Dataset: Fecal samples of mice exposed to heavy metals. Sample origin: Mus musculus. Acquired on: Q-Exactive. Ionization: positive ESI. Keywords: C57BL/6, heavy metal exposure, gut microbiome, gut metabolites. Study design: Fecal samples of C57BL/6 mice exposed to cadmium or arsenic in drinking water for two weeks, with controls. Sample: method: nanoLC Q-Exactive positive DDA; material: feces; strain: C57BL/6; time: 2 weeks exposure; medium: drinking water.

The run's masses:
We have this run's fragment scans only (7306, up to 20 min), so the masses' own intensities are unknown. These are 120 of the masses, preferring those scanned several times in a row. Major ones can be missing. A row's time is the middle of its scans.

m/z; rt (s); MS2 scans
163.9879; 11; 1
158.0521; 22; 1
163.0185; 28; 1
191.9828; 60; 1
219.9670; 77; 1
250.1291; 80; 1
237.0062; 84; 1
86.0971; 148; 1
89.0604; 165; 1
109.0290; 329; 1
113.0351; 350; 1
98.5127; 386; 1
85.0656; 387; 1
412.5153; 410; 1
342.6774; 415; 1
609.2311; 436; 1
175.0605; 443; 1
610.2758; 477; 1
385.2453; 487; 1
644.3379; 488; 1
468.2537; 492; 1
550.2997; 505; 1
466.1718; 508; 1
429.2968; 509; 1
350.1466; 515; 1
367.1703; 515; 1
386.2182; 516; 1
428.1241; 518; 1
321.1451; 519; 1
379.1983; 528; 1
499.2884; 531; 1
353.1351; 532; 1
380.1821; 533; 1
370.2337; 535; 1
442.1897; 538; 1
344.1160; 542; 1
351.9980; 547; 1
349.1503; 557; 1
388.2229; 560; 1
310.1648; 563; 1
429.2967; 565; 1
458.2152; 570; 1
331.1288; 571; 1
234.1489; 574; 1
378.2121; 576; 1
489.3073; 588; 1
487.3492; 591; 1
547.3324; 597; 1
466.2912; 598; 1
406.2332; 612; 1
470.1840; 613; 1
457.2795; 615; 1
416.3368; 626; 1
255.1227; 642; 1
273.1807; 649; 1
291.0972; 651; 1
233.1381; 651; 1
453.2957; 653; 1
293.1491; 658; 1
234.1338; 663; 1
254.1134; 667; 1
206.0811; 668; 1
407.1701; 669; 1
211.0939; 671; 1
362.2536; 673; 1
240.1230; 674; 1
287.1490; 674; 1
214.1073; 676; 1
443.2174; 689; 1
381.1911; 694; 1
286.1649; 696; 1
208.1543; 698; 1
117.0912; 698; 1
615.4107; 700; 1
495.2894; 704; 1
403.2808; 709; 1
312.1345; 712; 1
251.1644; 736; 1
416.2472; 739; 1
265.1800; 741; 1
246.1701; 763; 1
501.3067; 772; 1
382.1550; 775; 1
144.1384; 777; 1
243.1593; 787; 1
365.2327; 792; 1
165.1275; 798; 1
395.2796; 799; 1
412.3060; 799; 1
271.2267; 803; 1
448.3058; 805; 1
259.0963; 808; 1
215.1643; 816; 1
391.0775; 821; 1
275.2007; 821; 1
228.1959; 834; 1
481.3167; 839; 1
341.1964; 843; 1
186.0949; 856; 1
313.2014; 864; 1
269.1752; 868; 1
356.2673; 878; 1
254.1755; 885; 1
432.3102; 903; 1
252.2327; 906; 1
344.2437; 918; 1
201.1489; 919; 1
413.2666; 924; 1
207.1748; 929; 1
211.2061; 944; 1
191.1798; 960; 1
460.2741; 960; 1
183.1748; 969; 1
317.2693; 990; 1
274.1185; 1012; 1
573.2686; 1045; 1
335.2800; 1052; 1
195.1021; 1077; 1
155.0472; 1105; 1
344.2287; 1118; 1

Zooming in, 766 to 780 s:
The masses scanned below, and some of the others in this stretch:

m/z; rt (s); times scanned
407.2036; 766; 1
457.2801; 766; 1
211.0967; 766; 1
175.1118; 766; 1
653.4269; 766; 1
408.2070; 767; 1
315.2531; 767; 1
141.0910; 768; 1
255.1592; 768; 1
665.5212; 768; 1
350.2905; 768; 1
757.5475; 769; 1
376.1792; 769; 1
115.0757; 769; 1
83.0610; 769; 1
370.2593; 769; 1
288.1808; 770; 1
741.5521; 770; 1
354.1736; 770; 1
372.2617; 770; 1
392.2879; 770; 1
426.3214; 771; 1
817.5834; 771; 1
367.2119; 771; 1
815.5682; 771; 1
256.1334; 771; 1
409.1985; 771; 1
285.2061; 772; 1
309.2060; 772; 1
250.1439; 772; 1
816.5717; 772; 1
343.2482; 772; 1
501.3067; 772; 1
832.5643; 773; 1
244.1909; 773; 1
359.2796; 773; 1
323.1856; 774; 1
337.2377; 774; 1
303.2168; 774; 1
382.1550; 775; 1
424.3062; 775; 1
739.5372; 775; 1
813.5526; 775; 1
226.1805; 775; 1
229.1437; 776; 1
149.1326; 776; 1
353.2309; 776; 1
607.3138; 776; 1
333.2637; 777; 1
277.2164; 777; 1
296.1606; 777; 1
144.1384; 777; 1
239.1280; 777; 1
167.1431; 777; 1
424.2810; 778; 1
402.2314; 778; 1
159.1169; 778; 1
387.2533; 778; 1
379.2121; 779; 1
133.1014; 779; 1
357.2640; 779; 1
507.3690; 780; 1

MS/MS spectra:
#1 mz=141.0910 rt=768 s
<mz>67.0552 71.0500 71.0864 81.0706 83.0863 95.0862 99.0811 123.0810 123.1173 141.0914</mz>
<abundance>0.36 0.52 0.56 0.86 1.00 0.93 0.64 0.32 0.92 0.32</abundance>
Composition C8H13O2+; not identified further.
Assigned peaks:
- 67.0552 C5H7+ (loss of C3H6O2)
- 71.0500 C4H7O+ (loss of C4H6O)
- 71.0864 C5H11+ (loss of C3H2O2)
- 81.0706 C6H9+ (loss of C2H4O2)
- 83.0863 C6H11+ (loss of C2H2O2)
- 95.0862 C7H11+ (loss of CH2O2)
- 99.0811 C6H11O+ (loss of C2H2O)
- 123.0810 C8H11O+ (loss of H2O)
- 141.0914 precursor

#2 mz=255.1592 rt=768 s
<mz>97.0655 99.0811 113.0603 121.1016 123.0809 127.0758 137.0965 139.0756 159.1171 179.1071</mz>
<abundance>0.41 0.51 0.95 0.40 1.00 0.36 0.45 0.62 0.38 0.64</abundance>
Composition C14H23O4+; not identified further.
Assigned peaks:
- 97.0655 C6H9O+ (loss of C8H14O3)
- 99.0811 C6H11O+ (loss of C8H12O3)
- 113.0603 C6H9O2+ (loss of C8H14O2)
- 121.1016 C9H13+ (loss of C5H10O4)
- 123.0809 C8H11O+ (loss of C6H12O3)
- 127.0758 C7H11O2+ (loss of C7H12O2)
- 137.0965 C9H13O+ (loss of C5H10O3)
- 139.0756 C8H11O2+ (loss of C6H12O2)
- 159.1171 C12H15+
- 179.1071 C11H15O2+ (loss of C3H8O2)

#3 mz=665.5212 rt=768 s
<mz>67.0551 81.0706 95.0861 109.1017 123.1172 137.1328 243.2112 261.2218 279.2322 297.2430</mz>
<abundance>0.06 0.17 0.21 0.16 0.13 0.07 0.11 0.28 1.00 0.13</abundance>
Ion formula probably C36H73O10+.
Assigned peaks:
- 67.0551 C5H7+
- 81.0706 C6H9+
- 95.0861 C7H11+
- 109.1017 C8H13+
- 123.1172 C9H15+
- 137.1328 C10H17+
- 243.2112 C18H27+
- 261.2218 C18H29O+
- 279.2322 C18H31O2+
- 297.2430 C18H33O3+

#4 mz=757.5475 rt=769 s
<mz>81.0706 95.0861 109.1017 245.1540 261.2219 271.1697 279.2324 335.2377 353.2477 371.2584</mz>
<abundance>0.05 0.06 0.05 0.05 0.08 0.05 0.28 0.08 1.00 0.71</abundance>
Tentative formulas, best first: C42H77O11+, score 0.51. If right, neutral C42H76O11, [M+H]+. Assuming C42H77O11+: assigned ions: 371.2584 C24H35O3+, 353.2477 C24H33O2+, 335.2377 C24H31O+, 279.2324 C18H31O2+, 271.1697 C18H23O2+, 261.2219 C18H29O+, 245.1540 C16H21O2+, 109.1017 C8H13+, 95.0861 C7H11+, 81.0706 C6H9+.

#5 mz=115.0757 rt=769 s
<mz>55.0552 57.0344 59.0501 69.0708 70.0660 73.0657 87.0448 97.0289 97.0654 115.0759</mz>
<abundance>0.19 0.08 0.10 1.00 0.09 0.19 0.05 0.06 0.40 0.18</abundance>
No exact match. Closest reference: Mevalolactone, CC1(O)CCOC(=O)C1 ([M+H]+ 131.0703), shifted by -15.9949 (-O). 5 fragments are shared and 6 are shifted. Likely C6H10O2, observed as [M+H]+. Suggests one oxygen fewer (a deoxy form). Treat the relationship as a lead only.
Assigned peaks:
- 55.0552 C4H7+ (loss of C2H4O2)
- 59.0501 C3H7O+ (loss of C3H4O)
- 69.0708 C5H9+ (loss of CH2O2)
- 73.0657 C4H9O+ (loss of C2H2O)
- 87.0448 C4H7O2+ (loss of C2H4)
- 97.0654 C6H9O+ (loss of H2O)
- 115.0759 precursor

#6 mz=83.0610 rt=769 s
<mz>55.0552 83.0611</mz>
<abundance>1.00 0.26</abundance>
C4H7N2+; most likely C4H6N2 as [M+H]+. No structure assigned.

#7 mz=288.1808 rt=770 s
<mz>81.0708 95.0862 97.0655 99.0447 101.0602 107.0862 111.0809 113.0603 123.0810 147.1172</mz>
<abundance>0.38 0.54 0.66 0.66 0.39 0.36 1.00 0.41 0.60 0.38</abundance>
C14H26NO5+; most likely C14H22O5 as [M+NH4]+. No structure assigned.
Assigned peaks:
- 81.0708 C6H9+
- 95.0862 C7H11+ (loss of C7H15NO5)
- 97.0655 C6H9O+ (loss of C8H17NO4)
- 99.0447 C5H7O2+ (loss of C9H19NO3)
- 101.0602 C5H9O2+ (loss of C9H17NO3)
- 107.0862 C8H11+ (loss of C6H15NO5)
- 111.0809 C7H11O+ (loss of C7H15NO4)
- 113.0603 C6H9O2+ (loss of C8H17NO3)
- 123.0810 C8H11O+ (loss of C6H15NO4)
- 147.1172 C11H15+

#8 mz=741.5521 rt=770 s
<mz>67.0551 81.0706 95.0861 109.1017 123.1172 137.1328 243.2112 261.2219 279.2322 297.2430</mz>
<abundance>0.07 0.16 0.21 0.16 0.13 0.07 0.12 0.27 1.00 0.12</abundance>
Ion formula probably C42H77O10+.
Assigned peaks:
- 67.0551 C5H7+
- 81.0706 C6H9+
- 95.0861 C7H11+
- 109.1017 C8H13+
- 123.1172 C9H15+
- 137.1328 C10H17+
- 243.2112 C18H27+
- 261.2219 C18H29O+
- 279.2322 C18H31O2+
- 297.2430 C18H33O3+

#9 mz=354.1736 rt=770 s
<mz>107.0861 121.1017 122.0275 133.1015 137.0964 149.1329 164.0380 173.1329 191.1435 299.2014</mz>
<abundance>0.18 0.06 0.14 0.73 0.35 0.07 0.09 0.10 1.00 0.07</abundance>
C18H28NO4S+; most likely C18H27NO4S as [M+H]+. No structure assigned.
Assigned peaks:
- 107.0861 C8H11+
- 121.1017 C9H13+
- 122.0275 C3H8NO2S+
- 133.1015 C10H13+
- 137.0964 C9H13O+
- 149.1329 C11H17+
- 164.0380 C5H10NO3S+ (loss of C13H18O)
- 173.1329 C13H17+ (loss of C5H11NO4S)
- 191.1435 C13H19O+ (loss of C5H9NO3S)

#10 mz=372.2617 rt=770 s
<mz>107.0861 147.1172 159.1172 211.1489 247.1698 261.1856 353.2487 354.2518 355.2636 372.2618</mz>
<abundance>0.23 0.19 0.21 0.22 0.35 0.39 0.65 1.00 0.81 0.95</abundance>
Ion formula probably C24H35O3+. The selected precursor is its M+1 isotope peak.

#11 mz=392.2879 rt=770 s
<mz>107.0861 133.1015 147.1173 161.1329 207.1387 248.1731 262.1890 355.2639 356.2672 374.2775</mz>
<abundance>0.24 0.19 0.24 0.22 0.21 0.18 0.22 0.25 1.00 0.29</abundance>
Composition C24H39O4+; not identified further. The selected precursor is its M+1 isotope peak.

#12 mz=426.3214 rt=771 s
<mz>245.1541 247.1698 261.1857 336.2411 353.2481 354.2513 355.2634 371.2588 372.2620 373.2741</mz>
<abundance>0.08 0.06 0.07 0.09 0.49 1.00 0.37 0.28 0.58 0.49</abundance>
Ion formula probably C24H44NO5+. Some main peaks are unassigned, so the spectrum may be mixed.

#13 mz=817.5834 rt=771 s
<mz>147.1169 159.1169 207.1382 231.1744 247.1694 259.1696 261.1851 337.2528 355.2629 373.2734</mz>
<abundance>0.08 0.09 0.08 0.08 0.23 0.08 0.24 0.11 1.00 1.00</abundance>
Composition C48H81O10+; not identified further. Class: Steroids and steroid derivatives.
Assigned peaks:
- 147.1169 C11H15+
- 159.1169 C12H15+
- 207.1382 C13H19O2+
- 231.1744 C16H23O+
- 247.1694 C16H23O2+
- 259.1696 C17H23O2+
- 261.1851 C17H25O2+
- 337.2528 C24H33O+
- 355.2629 C24H35O2+
- 373.2734 C24H37O3+

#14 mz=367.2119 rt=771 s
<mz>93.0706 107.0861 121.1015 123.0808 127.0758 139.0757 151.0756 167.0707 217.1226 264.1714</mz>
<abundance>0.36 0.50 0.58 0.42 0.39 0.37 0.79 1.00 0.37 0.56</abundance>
Composition C20H31O6+; not identified further.
Assigned peaks:
- 93.0706 C7H9+
- 107.0861 C8H11+
- 121.1015 C9H13+
- 123.0808 C8H11O+
- 127.0758 C7H11O2+
- 139.0757 C8H11O2+
- 151.0756 C9H11O2+
- 167.0707 C9H11O3+
- 217.1226 C14H17O2+ (loss of C6H14O4)

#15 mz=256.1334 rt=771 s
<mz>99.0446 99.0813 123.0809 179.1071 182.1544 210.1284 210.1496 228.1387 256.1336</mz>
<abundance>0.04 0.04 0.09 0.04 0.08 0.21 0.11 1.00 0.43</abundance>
C16H18NO2+; most likely C16H17NO2 as [M+H]+. No structure assigned.
Ranked candidates for C16H17NO2 [M+H]+:
- 21% 4-cyclohexylquinoline-2-carboxylic acid, O=C(O)c1cc(C2CCCCC2)c2ccccc2n1
- 4% 6-(4-butylphenyl)pyridine-2-carboxylic acid, CCCCc1ccc(-c2cccc(C(=O)O)n2)cc1
- 75% none of these
Assigned peaks:
- 99.0446 C5H7O2+ (loss of C11H11N)
- 99.0813 C6H11O+ (loss of C10H7NO)
- 123.0809 C8H11O+ (loss of C8H7NO)
- 179.1071 C11H15O2+ (loss of C5H3N)
- 210.1284 C15H16N+ (loss of CH2O2)
- 228.1387 C15H18NO+ (loss of CO)
- 256.1336 precursor

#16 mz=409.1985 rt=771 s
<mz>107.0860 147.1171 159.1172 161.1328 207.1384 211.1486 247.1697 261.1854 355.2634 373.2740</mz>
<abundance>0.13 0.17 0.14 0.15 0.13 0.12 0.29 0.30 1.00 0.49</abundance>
Small ions: 161.1328 C12H17+, 159.1172 C12H15+, 147.1171 C11H15+, 107.0860 C8H11+.

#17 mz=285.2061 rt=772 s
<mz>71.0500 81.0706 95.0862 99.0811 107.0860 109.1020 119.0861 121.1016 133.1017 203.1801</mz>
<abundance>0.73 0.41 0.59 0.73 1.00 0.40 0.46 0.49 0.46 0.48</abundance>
C16H29O4+; most likely C16H28O4 as [M+H]+. No structure assigned.
Assigned peaks:
- 71.0500 C4H7O+
- 81.0706 C6H9+
- 95.0862 C7H11+ (loss of C9H18O4)
- 99.0811 C6H11O+ (loss of C10H18O3)
- 107.0860 C8H11+ (loss of C8H18O4)
- 109.1020 C8H13+ (loss of C8H16O4)
- 119.0861 C9H11+
- 121.1016 C9H13+ (loss of C7H16O4)
- 133.1017 C10H13+
- 203.1801 C15H23+

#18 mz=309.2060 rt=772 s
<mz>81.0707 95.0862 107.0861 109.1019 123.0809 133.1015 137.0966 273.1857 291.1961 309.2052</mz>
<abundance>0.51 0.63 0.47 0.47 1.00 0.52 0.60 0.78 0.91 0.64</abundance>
Composition C18H29O4+; not identified further.
Assigned peaks:
- 81.0707 C6H9+
- 95.0862 C7H11+
- 107.0861 C8H11+
- 109.1019 C8H13+
- 123.0809 C8H11O+ (loss of C10H18O3)
- 133.1015 C10H13+ (loss of C8H16O4)
- 137.0966 C9H13O+ (loss of C9H16O3)
- 273.1857 C18H25O2+ (loss of 2 H2O)
- 291.1961 C18H27O3+ (loss of H2O)
- 309.2052 precursor

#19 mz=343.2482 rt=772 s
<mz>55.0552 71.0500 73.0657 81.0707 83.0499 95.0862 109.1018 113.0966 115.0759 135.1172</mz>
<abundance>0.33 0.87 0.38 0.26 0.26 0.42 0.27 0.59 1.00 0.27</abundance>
Ion formula probably C19H35O5+.
Assigned peaks:
- 55.0552 C4H7+
- 71.0500 C4H7O+
- 73.0657 C4H9O+
- 81.0707 C6H9+
- 83.0499 C5H7O+
- 95.0862 C7H11+
- 109.1018 C8H13+
- 113.0966 C7H13O+
- 115.0759 C6H11O2+
- 135.1172 C10H15+

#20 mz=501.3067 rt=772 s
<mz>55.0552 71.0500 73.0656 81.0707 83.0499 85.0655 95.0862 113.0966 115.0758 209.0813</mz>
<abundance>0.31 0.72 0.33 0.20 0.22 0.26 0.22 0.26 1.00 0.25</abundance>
[M+H]+ of C26H44O9; probably Mupirocin, CC(=CC(=O)OCCCCCCCCC(=O)O)CC1OCC(CC2OC2C(C)C(C)O)C(O)C1O or a near isomer.
Ranked candidates for C26H44O9 [M+H]+:
- 46% Mupirocin, CC(=CC(=O)OCCCCCCCCC(=O)O)CC1OCC(CC2OC2C(C)C(C)O)C(O)C1O
- 12% CC(=CC(=O)OCCCCCCCCC(=O)O)CC1OCC2CC(C(O)C(C)C(C)O)OC2C1O
- 4% C=C1CC(C)(C(O)C(=O)CC2OCOC3C2OC(CC(CO)OC)C(C)(C)C3OC)OC(C)C1C
- 3% COC1C(C)OC(C)(CC(C)C=CC=C(C)C2OC(CC(=O)O)C(O)C(OC)C2(C)O)C(O)C1C (in silico)
- 35% none of these
Assigned peaks:
- 55.0552 C4H7+
- 71.0500 C4H7O+
- 73.0656 C4H9O+
- 81.0707 C6H9+
- 83.0499 C5H7O+
- 85.0655 C5H9O+
- 95.0862 C7H11+
- 113.0966 C7H13O+
- 115.0758 C6H11O2+
- 209.0813 C11H13O4+

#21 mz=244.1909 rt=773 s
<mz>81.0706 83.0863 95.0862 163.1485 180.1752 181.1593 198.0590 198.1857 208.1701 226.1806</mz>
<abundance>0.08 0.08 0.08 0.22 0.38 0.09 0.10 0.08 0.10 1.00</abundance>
C13H26NO3+; most likely C13H25NO3 as [M+H]+. No structure assigned. Class: Fatty Acyls.
Ranked candidates for C13H25NO3 [M+H]+:
- 21% 13-amino-13-oxotridecanoic acid, NC(=O)CCCCCCCCCCCC(=O)O (in silico)
- 79% none of these
Assigned peaks:
- 81.0706 C6H9+ (loss of C7H17NO3)
- 83.0863 C6H11+ (loss of C7H15NO3)
- 95.0862 C7H11+ (loss of C6H15NO3)
- 163.1485 C12H19+
- 180.1752 C12H22N+ (loss of CH2O2 + H2O)
- 181.1593 C12H21O+ (loss of CH5NO2)
- 198.1857 C12H24NO+ (loss of CH2O2)
- 208.1701 C13H22NO+ (loss of 2 H2O)
- 226.1806 C13H24NO2+ (loss of H2O)

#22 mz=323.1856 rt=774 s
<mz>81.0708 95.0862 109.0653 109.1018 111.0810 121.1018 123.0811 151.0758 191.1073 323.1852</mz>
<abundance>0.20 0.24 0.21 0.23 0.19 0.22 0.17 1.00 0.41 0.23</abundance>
C18H27O5+; most likely C18H26O5 as [M+H]+. No structure assigned.
Assigned peaks:
- 81.0708 C6H9+
- 95.0862 C7H11+
- 109.0653 C7H9O+
- 109.1018 C8H13+
- 111.0810 C7H11O+
- 121.1018 C9H13+
- 123.0811 C8H11O+
- 151.0758 C9H11O2+ (loss of C9H16O3)
- 191.1073 C12H15O2+ (loss of C6H12O3)
- 323.1852 precursor

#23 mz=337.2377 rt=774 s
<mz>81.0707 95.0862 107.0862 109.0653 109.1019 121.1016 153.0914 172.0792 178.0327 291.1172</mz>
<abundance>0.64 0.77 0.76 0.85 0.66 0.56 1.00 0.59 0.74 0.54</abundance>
C20H33O4+; most likely C20H32O4 as [M+H]+. No structure assigned.
Assigned peaks:
- 81.0707 C6H9+
- 95.0862 C7H11+
- 107.0862 C8H11+
- 109.0653 C7H9O+
- 109.1019 C8H13+
- 121.1016 C9H13+
- 153.0914 C9H13O2+ (loss of C11H20O2)

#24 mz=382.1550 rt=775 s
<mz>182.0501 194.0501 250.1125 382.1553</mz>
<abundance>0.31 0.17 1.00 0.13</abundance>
[M+H]+ of C16H23N5O4S; best candidate, uncertain: CSc1nc(NCC=C(C)C)c2ncn(C3OC(CO)C(O)C3O)c2n1. Class: Purine nucleosides.
Ranked candidates for C16H23N5O4S [M+H]+:
- 53% CSc1nc(NCC=C(C)C)c2ncn(C3OC(CO)C(O)C3O)c2n1
- 47% none of these
Assigned peaks:
- 182.0501 C6H8N5S+
- 382.1553 precursor

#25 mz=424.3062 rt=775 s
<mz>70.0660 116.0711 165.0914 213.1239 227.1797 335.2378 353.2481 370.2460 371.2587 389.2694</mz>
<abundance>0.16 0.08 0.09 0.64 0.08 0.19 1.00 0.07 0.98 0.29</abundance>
C24H42NO5+; most likely C24H38O5 as [M+NH4]+. No structure assigned. Class: Steroids and steroid derivatives.
Assigned peaks:
- 165.0914 C10H13O2+
- 227.1797 C17H23+
- 335.2378 C24H31O+
- 353.2481 C24H33O2+
- 371.2587 C24H35O3+ (loss of 2 H2O + NH3)
- 389.2694 C24H37O4+ (loss of H2O + NH3)

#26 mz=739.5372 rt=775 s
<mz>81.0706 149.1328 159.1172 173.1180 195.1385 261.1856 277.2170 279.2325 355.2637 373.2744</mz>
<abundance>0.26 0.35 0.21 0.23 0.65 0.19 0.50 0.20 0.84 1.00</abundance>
Tentative formulas, best first: C42H75O10+, score 0.51; C41H76N2O7P+, score 0.10. If right, neutral C42H74O10, [M+H]+. Assuming C42H75O10+: peaks explained: 373.2744 C24H37O3+, 355.2637 C24H35O2+, 279.2325 C18H31O2+, 277.2170 C18H29O2+, 261.1856 C17H25O2+, 195.1385 C12H19O2+, 173.1180 C9H17O3+, 159.1172 C12H15+, 149.1328 C11H17+, 81.0706 C6H9+.

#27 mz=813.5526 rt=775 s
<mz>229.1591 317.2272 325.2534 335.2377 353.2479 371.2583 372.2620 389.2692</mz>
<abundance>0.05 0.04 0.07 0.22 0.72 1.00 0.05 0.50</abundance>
Elutes with scan 25, and together they fit one molecule, C24H38O5, as [M+NH4]+ there and [2M+H]+ here. So this ion is probably C48H77O10+.
Assigned peaks:
- 229.1591 C16H21O+
- 317.2272 C24H29+
- 325.2534 C23H33O+
- 335.2377 C24H31O+
- 353.2479 C24H33O2+
- 371.2583 C24H35O3+
- 389.2692 C24H37O4+

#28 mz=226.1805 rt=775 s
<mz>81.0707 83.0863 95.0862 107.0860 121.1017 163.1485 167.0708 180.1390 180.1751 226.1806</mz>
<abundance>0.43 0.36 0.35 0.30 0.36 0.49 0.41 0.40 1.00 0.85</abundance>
Comes out with scan 21, and the two masses fit one molecule, C13H25NO3, as [M+H]+ there and [M+H-H2O]+ here. The ion is then C13H24NO2+.
Assigned peaks:
- 81.0707 C6H9+ (loss of C7H15NO2)
- 83.0863 C6H11+ (loss of C7H13NO2)
- 95.0862 C7H11+ (loss of C6H13NO2)
- 107.0860 C8H11+ (loss of C5H13NO2)
- 121.1017 C9H13+ (loss of C4H11NO2)
- 163.1485 C12H19+ (loss of CH5NO2)
- 180.1390 C11H18NO+ (loss of C2H6O)
- 180.1751 C12H22N+ (loss of CH2O2)
- 226.1806 precursor

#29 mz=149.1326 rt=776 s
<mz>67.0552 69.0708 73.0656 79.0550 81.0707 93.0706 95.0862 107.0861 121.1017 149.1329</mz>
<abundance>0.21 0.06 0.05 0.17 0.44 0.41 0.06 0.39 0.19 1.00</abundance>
Composition C11H17+; not identified further. May be an in-source fragment.
Assigned peaks:
- 67.0552 C5H7+ (loss of C6H10)
- 69.0708 C5H9+ (loss of C6H8)
- 79.0550 C6H7+ (loss of C5H10)
- 81.0707 C6H9+ (loss of C5H8)
- 93.0706 C7H9+ (loss of C4H8)
- 95.0862 C7H11+ (loss of C4H6)
- 107.0861 C8H11+ (loss of C3H6)
- 121.1017 C9H13+ (loss of C2H4)
- 149.1329 precursor

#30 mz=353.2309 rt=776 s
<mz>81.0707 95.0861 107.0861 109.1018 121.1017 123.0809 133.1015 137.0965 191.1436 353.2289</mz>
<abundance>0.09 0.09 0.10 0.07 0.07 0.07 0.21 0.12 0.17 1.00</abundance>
Small ions: 133.1015 C10H13+, 121.1017 C9H13+, 109.1018 C8H13+, 107.0861 C8H11+, 95.0861 C7H11+, 81.0707 C6H9+. Tentative formulas, best first: C20H33O5+, score 0.20. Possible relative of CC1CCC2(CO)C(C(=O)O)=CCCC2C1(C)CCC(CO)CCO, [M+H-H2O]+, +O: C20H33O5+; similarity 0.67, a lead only.

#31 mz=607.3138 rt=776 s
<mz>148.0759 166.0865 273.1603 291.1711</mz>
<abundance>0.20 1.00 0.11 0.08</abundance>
Composition C33H43N4O7+; not identified further. Class: Tetrapyrroles and derivatives.
Assigned peaks:
- 148.0759 C9H10NO+
- 166.0865 C9H12NO2+
- 273.1603 C16H21N2O2+
- 291.1711 C16H23N2O3+

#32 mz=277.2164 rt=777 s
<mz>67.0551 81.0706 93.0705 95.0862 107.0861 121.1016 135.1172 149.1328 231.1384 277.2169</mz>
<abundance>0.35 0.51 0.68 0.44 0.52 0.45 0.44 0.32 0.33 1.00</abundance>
Composition C18H29O2+; not identified further.
Assigned peaks:
- 67.0551 C5H7+
- 81.0706 C6H9+ (loss of C12H20O2)
- 93.0705 C7H9+ (loss of C11H20O2)
- 95.0862 C7H11+ (loss of C11H18O2)
- 107.0861 C8H11+ (loss of C10H18O2)
- 121.1016 C9H13+ (loss of C9H16O2)
- 135.1172 C10H15+ (loss of C8H14O2)
- 149.1328 C11H17+ (loss of C7H12O2)
- 277.2169 precursor

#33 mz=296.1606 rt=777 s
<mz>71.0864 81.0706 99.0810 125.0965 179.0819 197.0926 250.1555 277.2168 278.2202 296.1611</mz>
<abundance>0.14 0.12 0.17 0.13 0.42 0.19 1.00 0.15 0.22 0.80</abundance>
C14H22N3O4+; most likely C14H21N3O4 as [M+H]+. No structure assigned. Class: Carboxylic acids and derivatives.
Assigned peaks:
- 71.0864 C5H11+
- 81.0706 C6H9+
- 99.0810 C6H11O+ (loss of C8H11N3O3)
- 125.0965 C8H13O+ (loss of C6H9N3O3)
- 179.0819 C9H11N2O2+ (loss of C5H11NO2)
- 197.0926 C9H13N2O3+ (loss of C5H9NO)
- 250.1555 C13H20N3O2+ (loss of CH2O2)
- 296.1611 precursor

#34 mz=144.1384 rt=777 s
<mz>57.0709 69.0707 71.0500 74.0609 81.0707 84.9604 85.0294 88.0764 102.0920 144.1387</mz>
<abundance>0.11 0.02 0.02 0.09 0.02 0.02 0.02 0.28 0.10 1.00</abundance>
C8H18NO+; most likely C8H17NO as [M+H]+. No structure assigned.
Ranked candidates for C8H17NO [M+H]+:
- 38% Octanamide, CCCCCCCC(N)=O
- 62% none of these
Assigned peaks:
- 57.0709 C4H9+ (loss of C4H9NO)
- 69.0707 C5H9+ (loss of C3H9NO)
- 71.0500 C4H7O+ (loss of C4H11N)
- 74.0609 C3H8NO+ (loss of C5H10)
- 81.0707 C6H9+
- 88.0764 C4H10NO+ (loss of C4H8)
- 102.0920 C5H12NO+ (loss of C3H6)
- 144.1387 precursor

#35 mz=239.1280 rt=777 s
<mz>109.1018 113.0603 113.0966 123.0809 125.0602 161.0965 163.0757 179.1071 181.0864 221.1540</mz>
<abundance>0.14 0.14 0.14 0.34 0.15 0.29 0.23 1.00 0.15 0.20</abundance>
Composition C13H19O4+; not identified further.
Assigned peaks:
- 109.1018 C8H13+ (loss of C5H6O4)
- 113.0603 C6H9O2+ (loss of C7H10O2)
- 113.0966 C7H13O+ (loss of C6H6O3)
- 123.0809 C8H11O+ (loss of C5H8O3)
- 125.0602 C7H9O2+ (loss of C6H10O2)
- 161.0965 C11H13O+ (loss of C2H6O3)
- 163.0757 C10H11O2+ (loss of C3H8O2)
- 179.1071 C11H15O2+ (loss of C2H4O2)
- 181.0864 C10H13O3+ (loss of C3H6O)

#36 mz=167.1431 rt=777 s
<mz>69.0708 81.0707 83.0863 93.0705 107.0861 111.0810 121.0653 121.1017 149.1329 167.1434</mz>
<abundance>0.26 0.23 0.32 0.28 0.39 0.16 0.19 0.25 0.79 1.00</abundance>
Composition C11H19O+; not identified further.
Assigned peaks:
- 69.0708 C5H9+ (loss of C6H10O)
- 81.0707 C6H9+ (loss of C5H10O)
- 83.0863 C6H11+ (loss of C5H8O)
- 93.0705 C7H9+ (loss of C4H10O)
- 107.0861 C8H11+ (loss of C3H8O)
- 111.0810 C7H11O+ (loss of C4H8)
- 121.1017 C9H13+ (loss of C2H6O)
- 149.1329 C11H17+ (loss of H2O)
- 167.1434 precursor

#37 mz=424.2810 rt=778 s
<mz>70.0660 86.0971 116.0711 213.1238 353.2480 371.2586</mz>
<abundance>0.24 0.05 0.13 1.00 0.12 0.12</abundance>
C22H38N3O5+; most likely C22H37N3O5 as [M+H]+. No structure assigned. Class: Polypeptides.
Assigned peaks:
- 70.0660 C4H8N+
- 86.0971 C5H12N+
- 116.0711 C5H10NO2+
- 213.1238 C10H17N2O3+
- 353.2480 C22H31N3O+•
- 371.2586 C22H33N3O2+•

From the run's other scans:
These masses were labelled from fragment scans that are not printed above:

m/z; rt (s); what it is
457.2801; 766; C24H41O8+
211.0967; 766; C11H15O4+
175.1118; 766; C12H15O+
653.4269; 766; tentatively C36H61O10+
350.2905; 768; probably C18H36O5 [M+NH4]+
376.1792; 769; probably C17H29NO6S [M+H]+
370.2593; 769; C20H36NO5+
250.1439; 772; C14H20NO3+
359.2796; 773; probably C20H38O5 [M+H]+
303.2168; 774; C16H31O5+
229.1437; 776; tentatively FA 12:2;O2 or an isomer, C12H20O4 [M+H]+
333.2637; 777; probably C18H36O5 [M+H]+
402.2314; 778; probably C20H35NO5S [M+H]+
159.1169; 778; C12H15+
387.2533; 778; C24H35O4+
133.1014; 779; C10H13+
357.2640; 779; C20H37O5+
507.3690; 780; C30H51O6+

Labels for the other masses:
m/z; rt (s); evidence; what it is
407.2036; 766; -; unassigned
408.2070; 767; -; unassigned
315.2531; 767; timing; probably [M+H-H2O]+ of the molecule that gives 350.2905 (C18H36O5)
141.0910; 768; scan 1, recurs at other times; C8H13O2+ (perhaps background, or a peak's tail)
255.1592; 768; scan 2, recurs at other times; C14H23O4+ (perhaps background, or a peak's tail)
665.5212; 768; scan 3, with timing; probably [2M+H]+ of the molecule that gives 350.2905 (C18H36O5)
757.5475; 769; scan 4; unassigned
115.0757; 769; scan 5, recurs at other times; probably C6H10O2 [M+H]+ (perhaps background, or a peak's tail)
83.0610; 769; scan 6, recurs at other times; probably C4H6N2 [M+H]+ (perhaps background, or a peak's tail)
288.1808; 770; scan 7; probably C14H22O5 [M+NH4]+
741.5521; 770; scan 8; tentatively C42H77O10+
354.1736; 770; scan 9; probably C18H27NO4S [M+H]+
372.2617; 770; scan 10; perhaps an isotope peak of C24H35O3+
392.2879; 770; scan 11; perhaps an isotope peak of C24H39O4+
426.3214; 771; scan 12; tentatively C24H44NO5+ (the spectrum may be mixed)
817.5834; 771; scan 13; C48H81O10+
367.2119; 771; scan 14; C20H31O6+
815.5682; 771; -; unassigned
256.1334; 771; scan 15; probably C16H17NO2 [M+H]+
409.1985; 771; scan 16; unassigned
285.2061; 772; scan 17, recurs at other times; probably C16H28O4 [M+H]+ (perhaps background, or a peak's tail)
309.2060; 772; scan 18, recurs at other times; C18H29O4+ (perhaps background, or a peak's tail)
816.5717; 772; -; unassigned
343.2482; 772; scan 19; tentatively C19H35O5+
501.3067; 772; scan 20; likely Mupirocin or an isomer, C26H44O9 [M+H]+
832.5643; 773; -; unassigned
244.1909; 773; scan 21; probably C13H25NO3 [M+H]+
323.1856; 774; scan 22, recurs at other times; probably C18H26O5 [M+H]+ (perhaps background, or a peak's tail)
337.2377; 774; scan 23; probably C20H32O4 [M+H]+
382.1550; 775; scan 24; tentatively CSc1nc(NCC=C(C)C)c2ncn(C3OC(CO)C(O)C3O)c2n1, C16H23N5O4S [M+H]+
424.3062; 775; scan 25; probably C24H38O5 [M+NH4]+
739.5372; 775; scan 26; unassigned
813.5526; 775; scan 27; C48H77O10+
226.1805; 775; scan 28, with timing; probably [M+H-H2O]+ of the molecule that gives 244.1909 (C13H25NO3)
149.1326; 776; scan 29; C11H17+
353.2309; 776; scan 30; unassigned
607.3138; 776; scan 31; C33H43N4O7+
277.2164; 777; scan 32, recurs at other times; C18H29O2+ (perhaps background, or a peak's tail)
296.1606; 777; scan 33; probably C14H21N3O4 [M+H]+
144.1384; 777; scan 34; probably C8H17NO [M+H]+
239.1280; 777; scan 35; C13H19O4+
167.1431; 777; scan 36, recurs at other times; C11H19O+ (perhaps background, or a peak's tail)
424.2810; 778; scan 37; probably C22H37N3O5 [M+H]+
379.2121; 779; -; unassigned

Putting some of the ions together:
- At 768 s, 3 masses probably come from one molecule, C18H36O5: 350.2905 [M+NH4]+, 315.2531 [M+H-H2O]+ and 665.5212 [2M+H]+.
- At 773 s, 2 masses probably come from one molecule, C13H25NO3: 244.1909 [M+H]+ and 226.1805 [M+H-H2O]+.